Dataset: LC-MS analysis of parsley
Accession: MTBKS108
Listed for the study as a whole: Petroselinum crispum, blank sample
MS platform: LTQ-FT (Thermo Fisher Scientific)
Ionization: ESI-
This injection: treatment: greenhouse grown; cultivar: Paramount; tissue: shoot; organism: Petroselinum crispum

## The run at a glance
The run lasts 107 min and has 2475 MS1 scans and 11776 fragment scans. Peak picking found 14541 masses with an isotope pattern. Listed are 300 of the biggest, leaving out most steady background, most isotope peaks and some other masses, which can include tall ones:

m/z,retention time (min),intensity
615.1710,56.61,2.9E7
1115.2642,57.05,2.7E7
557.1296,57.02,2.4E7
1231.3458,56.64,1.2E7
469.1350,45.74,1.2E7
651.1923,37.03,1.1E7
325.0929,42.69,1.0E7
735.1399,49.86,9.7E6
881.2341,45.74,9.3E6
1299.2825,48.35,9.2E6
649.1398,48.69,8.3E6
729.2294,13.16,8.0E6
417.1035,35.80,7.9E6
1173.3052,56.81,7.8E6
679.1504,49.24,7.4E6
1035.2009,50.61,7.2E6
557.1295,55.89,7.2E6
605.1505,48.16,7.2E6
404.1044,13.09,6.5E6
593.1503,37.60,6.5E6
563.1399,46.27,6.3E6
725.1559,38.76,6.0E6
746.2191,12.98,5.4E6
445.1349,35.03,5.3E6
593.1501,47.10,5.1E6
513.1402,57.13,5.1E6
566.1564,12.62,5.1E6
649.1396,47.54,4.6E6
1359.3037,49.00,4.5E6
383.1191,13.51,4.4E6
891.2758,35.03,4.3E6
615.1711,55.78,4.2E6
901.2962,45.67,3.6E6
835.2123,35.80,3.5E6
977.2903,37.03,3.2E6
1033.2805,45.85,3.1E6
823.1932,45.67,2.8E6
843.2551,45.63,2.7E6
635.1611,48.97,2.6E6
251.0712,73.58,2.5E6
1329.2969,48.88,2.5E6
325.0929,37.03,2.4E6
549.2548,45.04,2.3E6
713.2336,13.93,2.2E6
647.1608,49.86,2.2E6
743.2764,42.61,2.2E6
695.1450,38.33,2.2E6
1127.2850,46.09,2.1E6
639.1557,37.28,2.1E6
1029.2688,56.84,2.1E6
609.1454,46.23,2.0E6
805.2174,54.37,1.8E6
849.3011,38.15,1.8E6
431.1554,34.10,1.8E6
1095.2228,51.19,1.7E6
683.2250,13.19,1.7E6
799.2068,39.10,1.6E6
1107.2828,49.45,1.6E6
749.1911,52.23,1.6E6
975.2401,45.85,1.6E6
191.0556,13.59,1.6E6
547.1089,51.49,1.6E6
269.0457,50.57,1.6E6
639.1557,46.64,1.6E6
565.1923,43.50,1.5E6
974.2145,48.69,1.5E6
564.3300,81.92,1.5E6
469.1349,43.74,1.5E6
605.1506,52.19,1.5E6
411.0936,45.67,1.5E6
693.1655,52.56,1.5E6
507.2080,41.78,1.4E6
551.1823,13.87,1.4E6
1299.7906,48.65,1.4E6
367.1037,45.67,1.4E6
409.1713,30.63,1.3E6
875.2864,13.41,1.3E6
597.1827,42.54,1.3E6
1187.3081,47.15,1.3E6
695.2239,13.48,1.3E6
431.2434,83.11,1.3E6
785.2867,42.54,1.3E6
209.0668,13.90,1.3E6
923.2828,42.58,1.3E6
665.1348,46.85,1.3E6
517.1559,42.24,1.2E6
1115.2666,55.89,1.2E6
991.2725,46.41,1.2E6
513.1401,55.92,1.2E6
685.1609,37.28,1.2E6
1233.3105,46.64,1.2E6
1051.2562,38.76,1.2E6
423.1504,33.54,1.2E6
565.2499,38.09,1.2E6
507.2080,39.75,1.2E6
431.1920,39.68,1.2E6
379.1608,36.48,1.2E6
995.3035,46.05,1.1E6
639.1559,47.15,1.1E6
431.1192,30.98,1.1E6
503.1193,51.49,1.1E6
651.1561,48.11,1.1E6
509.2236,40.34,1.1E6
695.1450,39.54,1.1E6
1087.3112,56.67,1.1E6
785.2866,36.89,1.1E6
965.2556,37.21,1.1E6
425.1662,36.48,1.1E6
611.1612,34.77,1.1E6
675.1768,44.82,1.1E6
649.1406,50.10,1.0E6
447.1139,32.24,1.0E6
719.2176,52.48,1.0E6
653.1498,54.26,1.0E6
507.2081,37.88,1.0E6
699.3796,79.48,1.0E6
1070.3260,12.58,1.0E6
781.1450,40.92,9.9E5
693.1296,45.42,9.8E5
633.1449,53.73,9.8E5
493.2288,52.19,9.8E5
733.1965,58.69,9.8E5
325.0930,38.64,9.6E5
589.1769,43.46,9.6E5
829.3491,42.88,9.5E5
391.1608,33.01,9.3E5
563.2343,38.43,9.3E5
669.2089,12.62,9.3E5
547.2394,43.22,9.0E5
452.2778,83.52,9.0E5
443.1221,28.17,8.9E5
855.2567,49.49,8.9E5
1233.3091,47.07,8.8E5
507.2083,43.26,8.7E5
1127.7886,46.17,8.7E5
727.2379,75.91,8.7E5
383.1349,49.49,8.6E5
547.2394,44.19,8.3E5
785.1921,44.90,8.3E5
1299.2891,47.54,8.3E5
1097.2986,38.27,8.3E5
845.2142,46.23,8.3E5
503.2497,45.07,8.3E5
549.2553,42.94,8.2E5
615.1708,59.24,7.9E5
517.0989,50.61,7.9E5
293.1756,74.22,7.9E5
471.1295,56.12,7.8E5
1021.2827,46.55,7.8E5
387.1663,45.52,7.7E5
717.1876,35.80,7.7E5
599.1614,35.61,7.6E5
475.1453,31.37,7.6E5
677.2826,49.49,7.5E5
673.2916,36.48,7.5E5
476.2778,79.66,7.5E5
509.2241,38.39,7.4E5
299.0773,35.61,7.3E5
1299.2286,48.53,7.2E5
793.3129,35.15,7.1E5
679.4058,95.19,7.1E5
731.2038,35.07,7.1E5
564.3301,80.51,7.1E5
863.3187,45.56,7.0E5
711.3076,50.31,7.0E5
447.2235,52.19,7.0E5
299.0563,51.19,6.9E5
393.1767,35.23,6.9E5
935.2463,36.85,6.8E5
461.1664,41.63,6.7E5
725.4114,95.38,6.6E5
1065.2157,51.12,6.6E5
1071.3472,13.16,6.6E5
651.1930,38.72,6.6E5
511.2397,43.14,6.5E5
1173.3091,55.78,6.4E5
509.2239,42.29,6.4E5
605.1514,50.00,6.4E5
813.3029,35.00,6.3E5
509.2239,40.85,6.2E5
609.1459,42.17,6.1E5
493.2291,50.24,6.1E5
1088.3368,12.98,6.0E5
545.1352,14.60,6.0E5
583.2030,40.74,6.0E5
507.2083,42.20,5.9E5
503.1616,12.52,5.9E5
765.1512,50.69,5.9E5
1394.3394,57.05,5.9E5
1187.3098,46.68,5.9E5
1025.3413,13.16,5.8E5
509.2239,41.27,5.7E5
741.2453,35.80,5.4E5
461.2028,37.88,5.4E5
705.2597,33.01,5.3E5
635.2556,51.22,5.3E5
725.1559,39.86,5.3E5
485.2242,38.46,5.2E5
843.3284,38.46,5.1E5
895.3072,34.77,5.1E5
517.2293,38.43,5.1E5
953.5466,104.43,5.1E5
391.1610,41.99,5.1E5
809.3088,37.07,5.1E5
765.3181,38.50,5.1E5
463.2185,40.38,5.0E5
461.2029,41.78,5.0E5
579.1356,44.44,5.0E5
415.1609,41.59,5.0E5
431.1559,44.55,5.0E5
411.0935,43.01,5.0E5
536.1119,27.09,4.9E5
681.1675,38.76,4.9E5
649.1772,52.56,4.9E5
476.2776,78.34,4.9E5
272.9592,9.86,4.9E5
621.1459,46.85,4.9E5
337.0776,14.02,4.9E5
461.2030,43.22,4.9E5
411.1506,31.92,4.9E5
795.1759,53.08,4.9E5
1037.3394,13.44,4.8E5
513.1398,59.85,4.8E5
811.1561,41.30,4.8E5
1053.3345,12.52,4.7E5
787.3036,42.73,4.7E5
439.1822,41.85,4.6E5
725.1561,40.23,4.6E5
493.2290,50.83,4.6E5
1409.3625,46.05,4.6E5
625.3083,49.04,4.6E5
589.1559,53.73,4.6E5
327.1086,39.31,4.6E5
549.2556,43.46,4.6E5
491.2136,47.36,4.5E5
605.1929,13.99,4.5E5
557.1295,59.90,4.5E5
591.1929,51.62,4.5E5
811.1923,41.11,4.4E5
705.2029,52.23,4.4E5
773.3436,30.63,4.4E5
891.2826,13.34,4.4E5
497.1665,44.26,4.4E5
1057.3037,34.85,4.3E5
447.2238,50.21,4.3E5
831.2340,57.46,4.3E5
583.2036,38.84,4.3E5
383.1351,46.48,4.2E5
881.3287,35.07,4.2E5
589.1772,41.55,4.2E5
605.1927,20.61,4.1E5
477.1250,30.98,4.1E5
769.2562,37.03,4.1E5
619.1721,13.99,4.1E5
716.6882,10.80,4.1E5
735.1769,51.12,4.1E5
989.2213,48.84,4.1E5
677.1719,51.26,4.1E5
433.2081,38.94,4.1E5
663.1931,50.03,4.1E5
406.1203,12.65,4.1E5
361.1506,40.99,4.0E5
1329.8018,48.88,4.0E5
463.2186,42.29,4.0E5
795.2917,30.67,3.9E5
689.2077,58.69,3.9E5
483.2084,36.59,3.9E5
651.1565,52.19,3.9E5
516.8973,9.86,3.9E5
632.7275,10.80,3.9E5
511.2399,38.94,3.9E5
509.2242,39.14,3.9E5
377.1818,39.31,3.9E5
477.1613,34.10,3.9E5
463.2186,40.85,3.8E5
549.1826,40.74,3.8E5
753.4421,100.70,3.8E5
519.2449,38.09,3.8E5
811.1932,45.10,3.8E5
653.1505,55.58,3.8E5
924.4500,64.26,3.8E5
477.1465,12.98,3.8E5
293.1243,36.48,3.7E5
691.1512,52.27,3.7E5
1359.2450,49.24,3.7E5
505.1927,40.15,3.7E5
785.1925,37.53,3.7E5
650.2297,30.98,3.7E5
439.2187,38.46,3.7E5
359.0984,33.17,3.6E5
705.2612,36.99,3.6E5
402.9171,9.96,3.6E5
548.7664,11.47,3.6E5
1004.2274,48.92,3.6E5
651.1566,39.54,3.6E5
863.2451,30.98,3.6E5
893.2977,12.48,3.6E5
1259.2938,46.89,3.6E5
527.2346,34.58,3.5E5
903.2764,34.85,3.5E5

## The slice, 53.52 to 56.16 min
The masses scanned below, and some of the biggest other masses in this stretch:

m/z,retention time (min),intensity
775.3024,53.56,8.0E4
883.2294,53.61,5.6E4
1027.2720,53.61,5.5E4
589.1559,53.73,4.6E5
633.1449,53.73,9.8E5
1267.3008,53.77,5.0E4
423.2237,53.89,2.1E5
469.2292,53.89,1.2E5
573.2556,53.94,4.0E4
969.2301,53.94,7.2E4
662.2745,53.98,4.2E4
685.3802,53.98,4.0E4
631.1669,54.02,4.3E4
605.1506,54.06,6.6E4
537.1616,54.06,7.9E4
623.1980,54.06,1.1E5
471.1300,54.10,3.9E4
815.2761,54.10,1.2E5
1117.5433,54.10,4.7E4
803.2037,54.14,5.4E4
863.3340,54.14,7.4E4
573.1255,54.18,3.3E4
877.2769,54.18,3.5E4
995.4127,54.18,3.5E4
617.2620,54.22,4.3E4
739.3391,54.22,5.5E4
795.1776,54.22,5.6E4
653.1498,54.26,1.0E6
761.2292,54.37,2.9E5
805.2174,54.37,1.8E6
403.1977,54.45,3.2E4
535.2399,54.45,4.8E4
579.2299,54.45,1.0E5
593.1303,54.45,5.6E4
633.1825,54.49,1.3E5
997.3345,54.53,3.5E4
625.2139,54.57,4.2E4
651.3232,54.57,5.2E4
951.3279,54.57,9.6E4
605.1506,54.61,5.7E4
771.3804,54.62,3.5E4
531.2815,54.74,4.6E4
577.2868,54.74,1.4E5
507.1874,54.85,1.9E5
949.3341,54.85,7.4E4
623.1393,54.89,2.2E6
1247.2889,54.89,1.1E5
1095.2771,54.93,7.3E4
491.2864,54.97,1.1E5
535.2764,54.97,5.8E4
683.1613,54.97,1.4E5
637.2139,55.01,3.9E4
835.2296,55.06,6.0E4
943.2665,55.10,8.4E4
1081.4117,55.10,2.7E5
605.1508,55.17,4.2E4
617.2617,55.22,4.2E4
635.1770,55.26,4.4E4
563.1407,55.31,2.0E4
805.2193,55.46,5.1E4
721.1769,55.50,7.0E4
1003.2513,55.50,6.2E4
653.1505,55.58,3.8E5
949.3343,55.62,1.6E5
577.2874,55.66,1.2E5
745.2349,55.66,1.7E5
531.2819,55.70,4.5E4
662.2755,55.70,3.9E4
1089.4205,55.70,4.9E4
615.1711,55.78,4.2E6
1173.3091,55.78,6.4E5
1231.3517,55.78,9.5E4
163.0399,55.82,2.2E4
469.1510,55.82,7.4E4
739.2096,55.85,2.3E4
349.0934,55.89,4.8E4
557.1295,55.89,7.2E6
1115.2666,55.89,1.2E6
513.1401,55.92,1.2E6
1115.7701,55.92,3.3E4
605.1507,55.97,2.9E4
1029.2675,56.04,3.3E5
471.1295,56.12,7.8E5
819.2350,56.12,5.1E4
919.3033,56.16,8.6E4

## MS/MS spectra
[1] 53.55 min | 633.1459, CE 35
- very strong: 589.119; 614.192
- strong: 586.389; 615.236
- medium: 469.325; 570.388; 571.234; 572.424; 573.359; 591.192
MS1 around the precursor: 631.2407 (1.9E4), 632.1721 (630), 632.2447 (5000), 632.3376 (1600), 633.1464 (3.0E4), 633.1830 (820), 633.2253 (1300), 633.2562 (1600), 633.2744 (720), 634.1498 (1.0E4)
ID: Tentative composition C29H29O16-. Much of the strong signal is not assigned to this ion.

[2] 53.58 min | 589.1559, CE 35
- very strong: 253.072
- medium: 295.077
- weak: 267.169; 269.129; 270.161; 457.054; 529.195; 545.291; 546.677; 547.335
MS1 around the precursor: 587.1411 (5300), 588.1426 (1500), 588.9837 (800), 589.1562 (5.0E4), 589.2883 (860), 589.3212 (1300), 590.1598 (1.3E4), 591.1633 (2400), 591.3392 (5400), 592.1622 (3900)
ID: Tentative composition C28H29O14-.
Annotated peaks: 253.072 C12H13O6-; 295.077 C21H11O2-

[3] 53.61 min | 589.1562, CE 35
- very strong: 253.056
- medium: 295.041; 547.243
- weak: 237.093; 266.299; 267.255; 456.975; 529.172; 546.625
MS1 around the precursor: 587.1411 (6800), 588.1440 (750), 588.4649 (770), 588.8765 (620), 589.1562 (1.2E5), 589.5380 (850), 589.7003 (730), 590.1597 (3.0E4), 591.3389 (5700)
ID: Formula candidates: C28H29O14-, score 0.88. If right, neutral C28H30O14, [M-H]-.

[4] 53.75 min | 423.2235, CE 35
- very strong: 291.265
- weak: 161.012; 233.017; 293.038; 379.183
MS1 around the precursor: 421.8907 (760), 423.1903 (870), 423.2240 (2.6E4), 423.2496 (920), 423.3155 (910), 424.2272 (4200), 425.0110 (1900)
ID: Tentative composition C19H35O10-. This ion alone may not settle the call. Much of the strong signal is not assigned to this ion.

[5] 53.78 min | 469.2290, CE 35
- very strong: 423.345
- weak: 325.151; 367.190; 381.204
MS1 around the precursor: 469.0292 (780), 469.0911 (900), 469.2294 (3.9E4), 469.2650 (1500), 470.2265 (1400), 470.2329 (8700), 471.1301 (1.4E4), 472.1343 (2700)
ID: Tentative composition C20H37O12-. This scan alone may not settle the call. Much of the strong signal is not assigned to this ion.

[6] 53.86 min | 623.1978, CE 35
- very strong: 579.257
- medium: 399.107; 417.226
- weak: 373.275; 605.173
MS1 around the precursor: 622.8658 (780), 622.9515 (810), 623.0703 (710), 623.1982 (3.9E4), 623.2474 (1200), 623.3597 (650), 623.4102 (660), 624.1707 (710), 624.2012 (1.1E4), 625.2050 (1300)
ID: Tentative composition C29H35O15-. Much of the strong signal is not assigned to this ion.

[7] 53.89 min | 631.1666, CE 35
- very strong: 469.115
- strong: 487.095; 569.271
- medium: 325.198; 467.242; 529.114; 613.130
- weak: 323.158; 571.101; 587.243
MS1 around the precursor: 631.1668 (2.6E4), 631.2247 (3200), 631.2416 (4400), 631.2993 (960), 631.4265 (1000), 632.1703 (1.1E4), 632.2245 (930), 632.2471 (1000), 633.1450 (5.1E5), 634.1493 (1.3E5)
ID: Tentative composition C30H31O15-.
Annotated peaks: 325.198 C25H25-; 469.115 C24H21O10-; 529.114 C29H21O10-

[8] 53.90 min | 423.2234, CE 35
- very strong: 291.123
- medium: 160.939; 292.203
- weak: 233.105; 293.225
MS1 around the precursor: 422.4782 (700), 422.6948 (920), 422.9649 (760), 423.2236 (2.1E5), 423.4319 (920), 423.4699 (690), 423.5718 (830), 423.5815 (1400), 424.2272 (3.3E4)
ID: Tentative composition C19H35O10-. This ion alone may not settle the call.
Annotated peaks: 291.123 C16H19O5-; 292.203 C18H28O3-•

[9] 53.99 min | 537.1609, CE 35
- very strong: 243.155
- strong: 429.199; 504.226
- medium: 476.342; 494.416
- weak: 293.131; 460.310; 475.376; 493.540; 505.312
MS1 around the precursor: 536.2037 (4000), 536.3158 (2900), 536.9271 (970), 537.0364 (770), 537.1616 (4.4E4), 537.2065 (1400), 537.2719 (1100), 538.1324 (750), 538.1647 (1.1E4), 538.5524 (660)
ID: Tentative composition C25H29O13-. This scan alone may not settle the call. Much of the strong signal is not assigned to this ion.

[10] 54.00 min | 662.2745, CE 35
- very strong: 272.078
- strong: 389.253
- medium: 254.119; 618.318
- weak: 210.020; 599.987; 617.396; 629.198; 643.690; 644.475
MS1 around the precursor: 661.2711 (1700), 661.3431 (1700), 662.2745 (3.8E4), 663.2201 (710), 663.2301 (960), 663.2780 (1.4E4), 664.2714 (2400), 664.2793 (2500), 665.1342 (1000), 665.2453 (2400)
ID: Formula candidates: C40H40NO8-, score 0.32.

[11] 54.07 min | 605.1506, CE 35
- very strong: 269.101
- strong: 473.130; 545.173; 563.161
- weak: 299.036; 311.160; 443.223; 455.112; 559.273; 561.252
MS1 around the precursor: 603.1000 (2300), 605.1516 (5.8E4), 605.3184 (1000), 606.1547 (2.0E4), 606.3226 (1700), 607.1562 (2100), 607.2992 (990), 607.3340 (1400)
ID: Tentative composition C28H29O15-. This scan alone may not settle the call.

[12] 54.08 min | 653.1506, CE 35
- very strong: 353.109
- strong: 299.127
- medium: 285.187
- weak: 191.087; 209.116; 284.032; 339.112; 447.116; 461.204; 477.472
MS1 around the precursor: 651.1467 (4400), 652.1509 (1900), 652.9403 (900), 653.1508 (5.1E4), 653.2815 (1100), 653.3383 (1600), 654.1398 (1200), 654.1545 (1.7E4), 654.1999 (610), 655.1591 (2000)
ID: Tentative composition C32H29O15-.

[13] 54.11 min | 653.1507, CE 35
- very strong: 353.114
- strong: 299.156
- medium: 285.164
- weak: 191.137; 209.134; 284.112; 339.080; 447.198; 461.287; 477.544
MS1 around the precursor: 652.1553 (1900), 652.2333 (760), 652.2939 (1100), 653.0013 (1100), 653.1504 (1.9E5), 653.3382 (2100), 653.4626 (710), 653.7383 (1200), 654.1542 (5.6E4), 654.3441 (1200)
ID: Tentative composition C32H29O15-. This scan alone may not settle the call. Much of the strong signal is not assigned to this ion.

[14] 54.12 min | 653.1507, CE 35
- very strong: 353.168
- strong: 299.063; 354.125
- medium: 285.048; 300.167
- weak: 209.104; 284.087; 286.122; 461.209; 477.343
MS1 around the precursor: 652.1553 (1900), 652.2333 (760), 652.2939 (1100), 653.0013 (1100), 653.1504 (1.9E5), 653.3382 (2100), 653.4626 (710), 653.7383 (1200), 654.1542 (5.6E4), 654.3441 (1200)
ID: Tentative composition C32H29O15-. This scan alone may not settle the call. Much of the strong signal is not assigned to this ion.

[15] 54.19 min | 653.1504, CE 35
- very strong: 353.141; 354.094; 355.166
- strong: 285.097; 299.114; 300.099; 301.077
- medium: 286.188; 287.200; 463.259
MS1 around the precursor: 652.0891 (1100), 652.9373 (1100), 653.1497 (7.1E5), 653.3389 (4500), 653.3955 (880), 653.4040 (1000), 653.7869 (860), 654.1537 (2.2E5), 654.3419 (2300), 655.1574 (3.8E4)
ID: Tentative composition C32H28F3N4O4S2-. This scan alone may not settle the call.

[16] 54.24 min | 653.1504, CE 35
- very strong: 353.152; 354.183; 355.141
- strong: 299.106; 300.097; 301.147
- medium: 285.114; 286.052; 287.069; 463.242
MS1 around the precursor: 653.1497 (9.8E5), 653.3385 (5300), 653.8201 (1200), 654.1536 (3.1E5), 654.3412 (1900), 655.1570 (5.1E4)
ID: Tentative composition C32H28F3N4O4S2-. This scan alone may not settle the call.
Structure candidates for C32H29F3N4O4S2 [M-H]-, most likely first: 0.11 CCCCc1nn(-c2ccccc2C(F)(F)F)c(=O)n1Cc1ccc(-c2ccccc2S(=O)(=O)NC(=O)c2sccc2C)cc1; 0.08 CCCCc1nn(-c2ccccc2C(F)(F)F)c(=O)n1Cc1ccc(-c2ccccc2S(=O)(=O)NC(=O)c2ccc(C)s2)cc1; 0.81 none of these

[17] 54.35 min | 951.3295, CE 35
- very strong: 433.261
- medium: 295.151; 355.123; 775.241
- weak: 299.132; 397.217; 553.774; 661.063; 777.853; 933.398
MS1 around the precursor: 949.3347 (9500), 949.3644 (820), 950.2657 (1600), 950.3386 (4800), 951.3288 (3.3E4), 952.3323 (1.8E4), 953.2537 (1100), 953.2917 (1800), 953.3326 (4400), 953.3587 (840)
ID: Tentative composition C48H55O20-.
Annotated peaks: 397.217 C28H29O2-; 433.261 C25H37O6-

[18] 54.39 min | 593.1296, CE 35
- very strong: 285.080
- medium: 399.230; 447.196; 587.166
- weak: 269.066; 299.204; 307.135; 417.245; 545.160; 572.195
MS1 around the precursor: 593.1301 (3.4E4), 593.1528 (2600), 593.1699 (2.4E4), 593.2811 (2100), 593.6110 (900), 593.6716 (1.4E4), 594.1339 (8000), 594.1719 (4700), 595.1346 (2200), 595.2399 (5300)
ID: Tentative composition C30H24F3N4O2S2-. This ion alone may not settle the call. The spectrum may be mixed.

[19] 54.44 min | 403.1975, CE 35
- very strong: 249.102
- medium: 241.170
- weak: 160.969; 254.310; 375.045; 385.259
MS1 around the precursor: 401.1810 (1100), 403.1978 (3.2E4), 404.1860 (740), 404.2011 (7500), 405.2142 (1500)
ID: Formula candidates: C20H27N4O5-, score 0.09.

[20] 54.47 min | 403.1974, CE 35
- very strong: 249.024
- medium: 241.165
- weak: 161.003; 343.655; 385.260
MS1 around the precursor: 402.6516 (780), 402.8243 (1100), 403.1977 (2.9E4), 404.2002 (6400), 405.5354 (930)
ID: Formula candidates: C19H31O9-, score 0.73. If right, neutral C19H32O9, [M-H]-.

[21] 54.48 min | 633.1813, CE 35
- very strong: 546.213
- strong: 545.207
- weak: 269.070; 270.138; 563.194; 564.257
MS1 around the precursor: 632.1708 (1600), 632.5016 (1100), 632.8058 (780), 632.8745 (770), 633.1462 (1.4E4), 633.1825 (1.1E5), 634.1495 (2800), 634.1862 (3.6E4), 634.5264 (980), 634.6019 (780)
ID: Formula candidates: C38H28F3N2O2S-, score 0.25.

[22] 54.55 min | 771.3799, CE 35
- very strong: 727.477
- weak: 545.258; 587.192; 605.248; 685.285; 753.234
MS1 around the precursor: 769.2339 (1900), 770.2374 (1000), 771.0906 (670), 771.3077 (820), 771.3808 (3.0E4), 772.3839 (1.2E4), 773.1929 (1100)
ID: Tentative composition C38H59O16-. Much of the strong signal is not assigned to this ion.

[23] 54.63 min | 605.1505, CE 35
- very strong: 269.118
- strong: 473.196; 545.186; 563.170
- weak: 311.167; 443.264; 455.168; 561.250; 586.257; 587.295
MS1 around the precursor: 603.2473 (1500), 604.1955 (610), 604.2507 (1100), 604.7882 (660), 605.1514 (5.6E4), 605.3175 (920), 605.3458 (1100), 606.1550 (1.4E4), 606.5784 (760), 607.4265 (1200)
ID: Tentative composition C28H29O15-. This scan alone may not settle the call. Much of the strong signal is not assigned to this ion.

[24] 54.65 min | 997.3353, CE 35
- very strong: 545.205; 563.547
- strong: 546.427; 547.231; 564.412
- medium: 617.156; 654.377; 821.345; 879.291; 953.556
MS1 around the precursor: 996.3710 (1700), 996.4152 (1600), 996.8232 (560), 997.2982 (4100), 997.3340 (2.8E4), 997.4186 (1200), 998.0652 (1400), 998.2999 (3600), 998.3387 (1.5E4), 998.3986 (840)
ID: Tentative composition C37H61N2O29-. Much of the strong signal is not assigned to this ion.

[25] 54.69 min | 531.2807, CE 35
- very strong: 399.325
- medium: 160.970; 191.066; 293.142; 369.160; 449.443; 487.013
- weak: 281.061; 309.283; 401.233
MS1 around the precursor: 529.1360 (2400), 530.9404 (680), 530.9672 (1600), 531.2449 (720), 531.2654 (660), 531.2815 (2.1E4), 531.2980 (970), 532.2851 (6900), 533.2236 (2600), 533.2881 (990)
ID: Tentative composition C26H43O11-. This ion alone may not settle the call. Much of the strong signal is not assigned to this ion.

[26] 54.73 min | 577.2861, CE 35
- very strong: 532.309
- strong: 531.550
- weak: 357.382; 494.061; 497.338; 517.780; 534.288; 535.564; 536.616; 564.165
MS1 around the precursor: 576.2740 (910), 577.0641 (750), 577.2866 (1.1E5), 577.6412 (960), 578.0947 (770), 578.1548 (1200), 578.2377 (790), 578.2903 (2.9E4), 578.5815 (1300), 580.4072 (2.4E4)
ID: The ion is C27H45O13-. This scan alone may not settle the call. Much of the strong signal is not assigned to this ion.

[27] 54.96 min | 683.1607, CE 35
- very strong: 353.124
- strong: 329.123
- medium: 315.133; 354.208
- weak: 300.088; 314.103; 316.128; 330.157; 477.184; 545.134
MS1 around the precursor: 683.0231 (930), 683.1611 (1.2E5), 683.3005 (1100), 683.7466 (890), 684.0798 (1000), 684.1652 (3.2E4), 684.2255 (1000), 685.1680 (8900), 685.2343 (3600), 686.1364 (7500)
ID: Tentative composition C33H31O16-. This scan alone may not settle the call.
Annotated peaks: 329.123 C15H21O8-; 353.124 C17H21O8-

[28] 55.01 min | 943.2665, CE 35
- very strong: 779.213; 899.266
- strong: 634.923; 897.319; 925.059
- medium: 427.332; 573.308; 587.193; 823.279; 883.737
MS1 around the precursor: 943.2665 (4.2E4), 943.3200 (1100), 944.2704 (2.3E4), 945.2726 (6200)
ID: Tentative composition C48H47O20-. This scan alone may not settle the call.

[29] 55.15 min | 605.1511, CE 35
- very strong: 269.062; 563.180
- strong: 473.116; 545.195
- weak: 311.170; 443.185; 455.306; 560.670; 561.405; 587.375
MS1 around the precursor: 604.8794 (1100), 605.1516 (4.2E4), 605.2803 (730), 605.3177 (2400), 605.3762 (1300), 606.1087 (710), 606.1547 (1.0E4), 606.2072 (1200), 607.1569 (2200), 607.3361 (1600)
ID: The ion is C28H29O15-. This scan alone may not settle the call. Much of the strong signal is not assigned to this ion.

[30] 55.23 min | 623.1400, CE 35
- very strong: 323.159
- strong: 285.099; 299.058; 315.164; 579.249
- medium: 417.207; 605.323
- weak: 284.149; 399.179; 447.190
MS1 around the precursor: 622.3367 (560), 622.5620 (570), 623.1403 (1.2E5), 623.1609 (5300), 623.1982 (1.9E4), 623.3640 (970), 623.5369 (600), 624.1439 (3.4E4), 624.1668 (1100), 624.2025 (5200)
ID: This mass peaks at the same time as that of scan 27, and the two masses fit one molecule, C31H28O14, as [M+CH3COO]- there and [M-H]- here. So this ion is probably C31H27O14-.

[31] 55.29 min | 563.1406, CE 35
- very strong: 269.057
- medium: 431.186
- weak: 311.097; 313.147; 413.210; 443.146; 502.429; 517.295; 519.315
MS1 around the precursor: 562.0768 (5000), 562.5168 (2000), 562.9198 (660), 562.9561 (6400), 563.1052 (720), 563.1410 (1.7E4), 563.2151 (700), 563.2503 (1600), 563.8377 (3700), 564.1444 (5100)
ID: Tentative composition C26H27O14-. This scan alone may not settle the call. Much of the strong signal is not assigned to this ion.

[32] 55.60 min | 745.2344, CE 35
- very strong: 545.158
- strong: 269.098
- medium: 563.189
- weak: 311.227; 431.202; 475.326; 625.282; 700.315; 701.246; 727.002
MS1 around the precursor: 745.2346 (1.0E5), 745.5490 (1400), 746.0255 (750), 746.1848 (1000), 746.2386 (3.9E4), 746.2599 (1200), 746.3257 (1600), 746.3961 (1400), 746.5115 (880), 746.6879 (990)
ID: Formula candidates: C28H47N2O17P2-, score 0.20.

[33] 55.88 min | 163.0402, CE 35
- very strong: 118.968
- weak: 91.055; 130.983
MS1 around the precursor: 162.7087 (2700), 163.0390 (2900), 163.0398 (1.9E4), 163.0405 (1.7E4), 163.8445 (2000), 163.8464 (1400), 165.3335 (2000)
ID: Tentative composition C9H7O3-. Much of the strong signal is not assigned to this ion. The spectrum may be mixed.

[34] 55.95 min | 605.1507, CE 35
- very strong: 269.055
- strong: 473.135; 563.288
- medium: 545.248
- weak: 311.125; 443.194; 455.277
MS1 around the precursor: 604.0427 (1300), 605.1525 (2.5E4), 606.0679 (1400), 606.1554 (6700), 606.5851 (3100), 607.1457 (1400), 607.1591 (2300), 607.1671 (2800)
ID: Tentative composition C28H29O15-. This scan alone may not settle the call. Much of the strong signal is not assigned to this ion.

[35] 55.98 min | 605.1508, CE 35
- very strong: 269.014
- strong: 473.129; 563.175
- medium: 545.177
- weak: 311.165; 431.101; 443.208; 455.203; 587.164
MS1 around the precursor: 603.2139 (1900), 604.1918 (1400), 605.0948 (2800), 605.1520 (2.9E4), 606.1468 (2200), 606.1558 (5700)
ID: Tentative composition C28H29O15-. This scan alone may not settle the call.

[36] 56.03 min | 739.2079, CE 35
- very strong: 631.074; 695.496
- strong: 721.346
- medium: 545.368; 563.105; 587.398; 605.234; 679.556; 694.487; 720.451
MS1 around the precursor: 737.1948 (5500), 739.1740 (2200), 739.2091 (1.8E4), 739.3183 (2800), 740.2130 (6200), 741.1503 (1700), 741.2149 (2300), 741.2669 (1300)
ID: Tentative composition C33H39O19-. Much of the strong signal is not assigned to this ion.

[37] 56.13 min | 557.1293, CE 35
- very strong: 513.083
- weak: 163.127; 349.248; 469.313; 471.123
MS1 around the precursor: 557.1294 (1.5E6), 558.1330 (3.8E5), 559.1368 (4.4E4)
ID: Formula candidates: C35H20F3N2S-, score 0.16.

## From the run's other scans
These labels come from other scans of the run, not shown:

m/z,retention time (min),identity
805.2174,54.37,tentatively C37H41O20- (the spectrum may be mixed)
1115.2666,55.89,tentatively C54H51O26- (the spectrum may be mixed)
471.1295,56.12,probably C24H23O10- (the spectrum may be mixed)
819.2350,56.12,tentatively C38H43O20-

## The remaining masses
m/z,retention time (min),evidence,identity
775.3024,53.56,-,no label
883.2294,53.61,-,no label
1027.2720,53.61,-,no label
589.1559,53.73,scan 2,tentatively C28H29O14-
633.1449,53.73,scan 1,tentatively C29H29O16- (the spectrum may be mixed)
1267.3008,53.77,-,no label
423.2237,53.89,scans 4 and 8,tentatively C19H35O10- (the spectrum may be mixed)
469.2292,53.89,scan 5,tentatively C20H37O12- (the spectrum may be mixed)
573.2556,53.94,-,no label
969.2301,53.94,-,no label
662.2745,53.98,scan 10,no label
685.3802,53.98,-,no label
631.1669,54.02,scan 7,tentatively C30H31O15-
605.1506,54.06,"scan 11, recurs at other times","tentatively C28H29O15- (perhaps background, or a peak's tail)"
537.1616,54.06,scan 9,tentatively C25H29O13- (the spectrum may be mixed)
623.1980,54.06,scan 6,tentatively C29H35O15- (the spectrum may be mixed)
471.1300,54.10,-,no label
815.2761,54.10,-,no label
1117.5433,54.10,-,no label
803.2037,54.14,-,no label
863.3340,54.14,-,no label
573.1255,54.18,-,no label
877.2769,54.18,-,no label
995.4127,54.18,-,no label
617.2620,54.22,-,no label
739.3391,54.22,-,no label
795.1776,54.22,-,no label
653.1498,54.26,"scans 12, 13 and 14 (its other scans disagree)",tentatively C32H29O15-
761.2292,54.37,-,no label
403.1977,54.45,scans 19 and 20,no label
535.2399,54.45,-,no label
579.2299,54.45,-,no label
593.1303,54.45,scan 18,tentatively C30H24F3N4O2S2- (the spectrum may be mixed)
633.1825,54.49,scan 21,no label
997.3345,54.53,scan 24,tentatively C37H61N2O29- (the spectrum may be mixed)
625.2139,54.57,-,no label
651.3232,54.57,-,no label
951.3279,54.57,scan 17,tentatively C48H55O20-
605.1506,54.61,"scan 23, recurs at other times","tentatively C28H29O15- (the spectrum may be mixed) (perhaps background, or a peak's tail)"
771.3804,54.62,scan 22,tentatively C38H59O16- (the spectrum may be mixed)
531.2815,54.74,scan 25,tentatively C26H43O11- (the spectrum may be mixed)
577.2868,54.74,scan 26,probably C27H45O13- (the spectrum may be mixed)
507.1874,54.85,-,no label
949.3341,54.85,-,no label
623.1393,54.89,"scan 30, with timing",probably [M-H]- of the molecule that gives 683.1613 (tentatively C31H28O14)
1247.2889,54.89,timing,probably [2M-H]- of the molecule that gives 683.1613 (tentatively C31H28O14)
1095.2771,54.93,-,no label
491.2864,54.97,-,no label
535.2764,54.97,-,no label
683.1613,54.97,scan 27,"tentatively C33H31O16-, which with 623.1393 and 1247.2889 fits [M+CH3COO]- of C31H28O14"
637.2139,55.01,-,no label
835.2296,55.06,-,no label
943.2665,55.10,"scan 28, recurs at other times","tentatively C48H47O20- (perhaps background, or a peak's tail)"
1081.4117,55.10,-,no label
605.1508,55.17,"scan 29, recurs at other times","probably C28H29O15- (the spectrum may be mixed) (perhaps background, or a peak's tail)"
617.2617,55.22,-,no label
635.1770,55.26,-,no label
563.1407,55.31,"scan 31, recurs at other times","tentatively C26H27O14- (the spectrum may be mixed) (perhaps background, or a peak's tail)"
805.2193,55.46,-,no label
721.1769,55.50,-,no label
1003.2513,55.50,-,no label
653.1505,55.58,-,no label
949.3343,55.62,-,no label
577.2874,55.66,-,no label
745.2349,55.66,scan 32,no label
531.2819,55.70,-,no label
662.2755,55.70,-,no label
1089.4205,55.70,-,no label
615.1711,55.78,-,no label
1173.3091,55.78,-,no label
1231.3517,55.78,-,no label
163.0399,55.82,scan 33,tentatively C9H7O3- (the spectrum may be mixed)
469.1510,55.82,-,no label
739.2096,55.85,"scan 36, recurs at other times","tentatively C33H39O19- (the spectrum may be mixed) (perhaps background, or a peak's tail)"
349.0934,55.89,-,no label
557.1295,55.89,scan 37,no label
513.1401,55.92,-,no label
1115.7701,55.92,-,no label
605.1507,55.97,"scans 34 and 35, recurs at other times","tentatively C28H29O15- (the spectrum may be mixed) (perhaps background, or a peak's tail)"
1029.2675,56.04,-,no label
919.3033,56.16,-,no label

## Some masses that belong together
- At 54.97 min, 3 masses probably come from one molecule, C31H28O14: 683.1613 [M+CH3COO]-, 623.1393 [M-H]- and 1247.2889 [2M-H]-.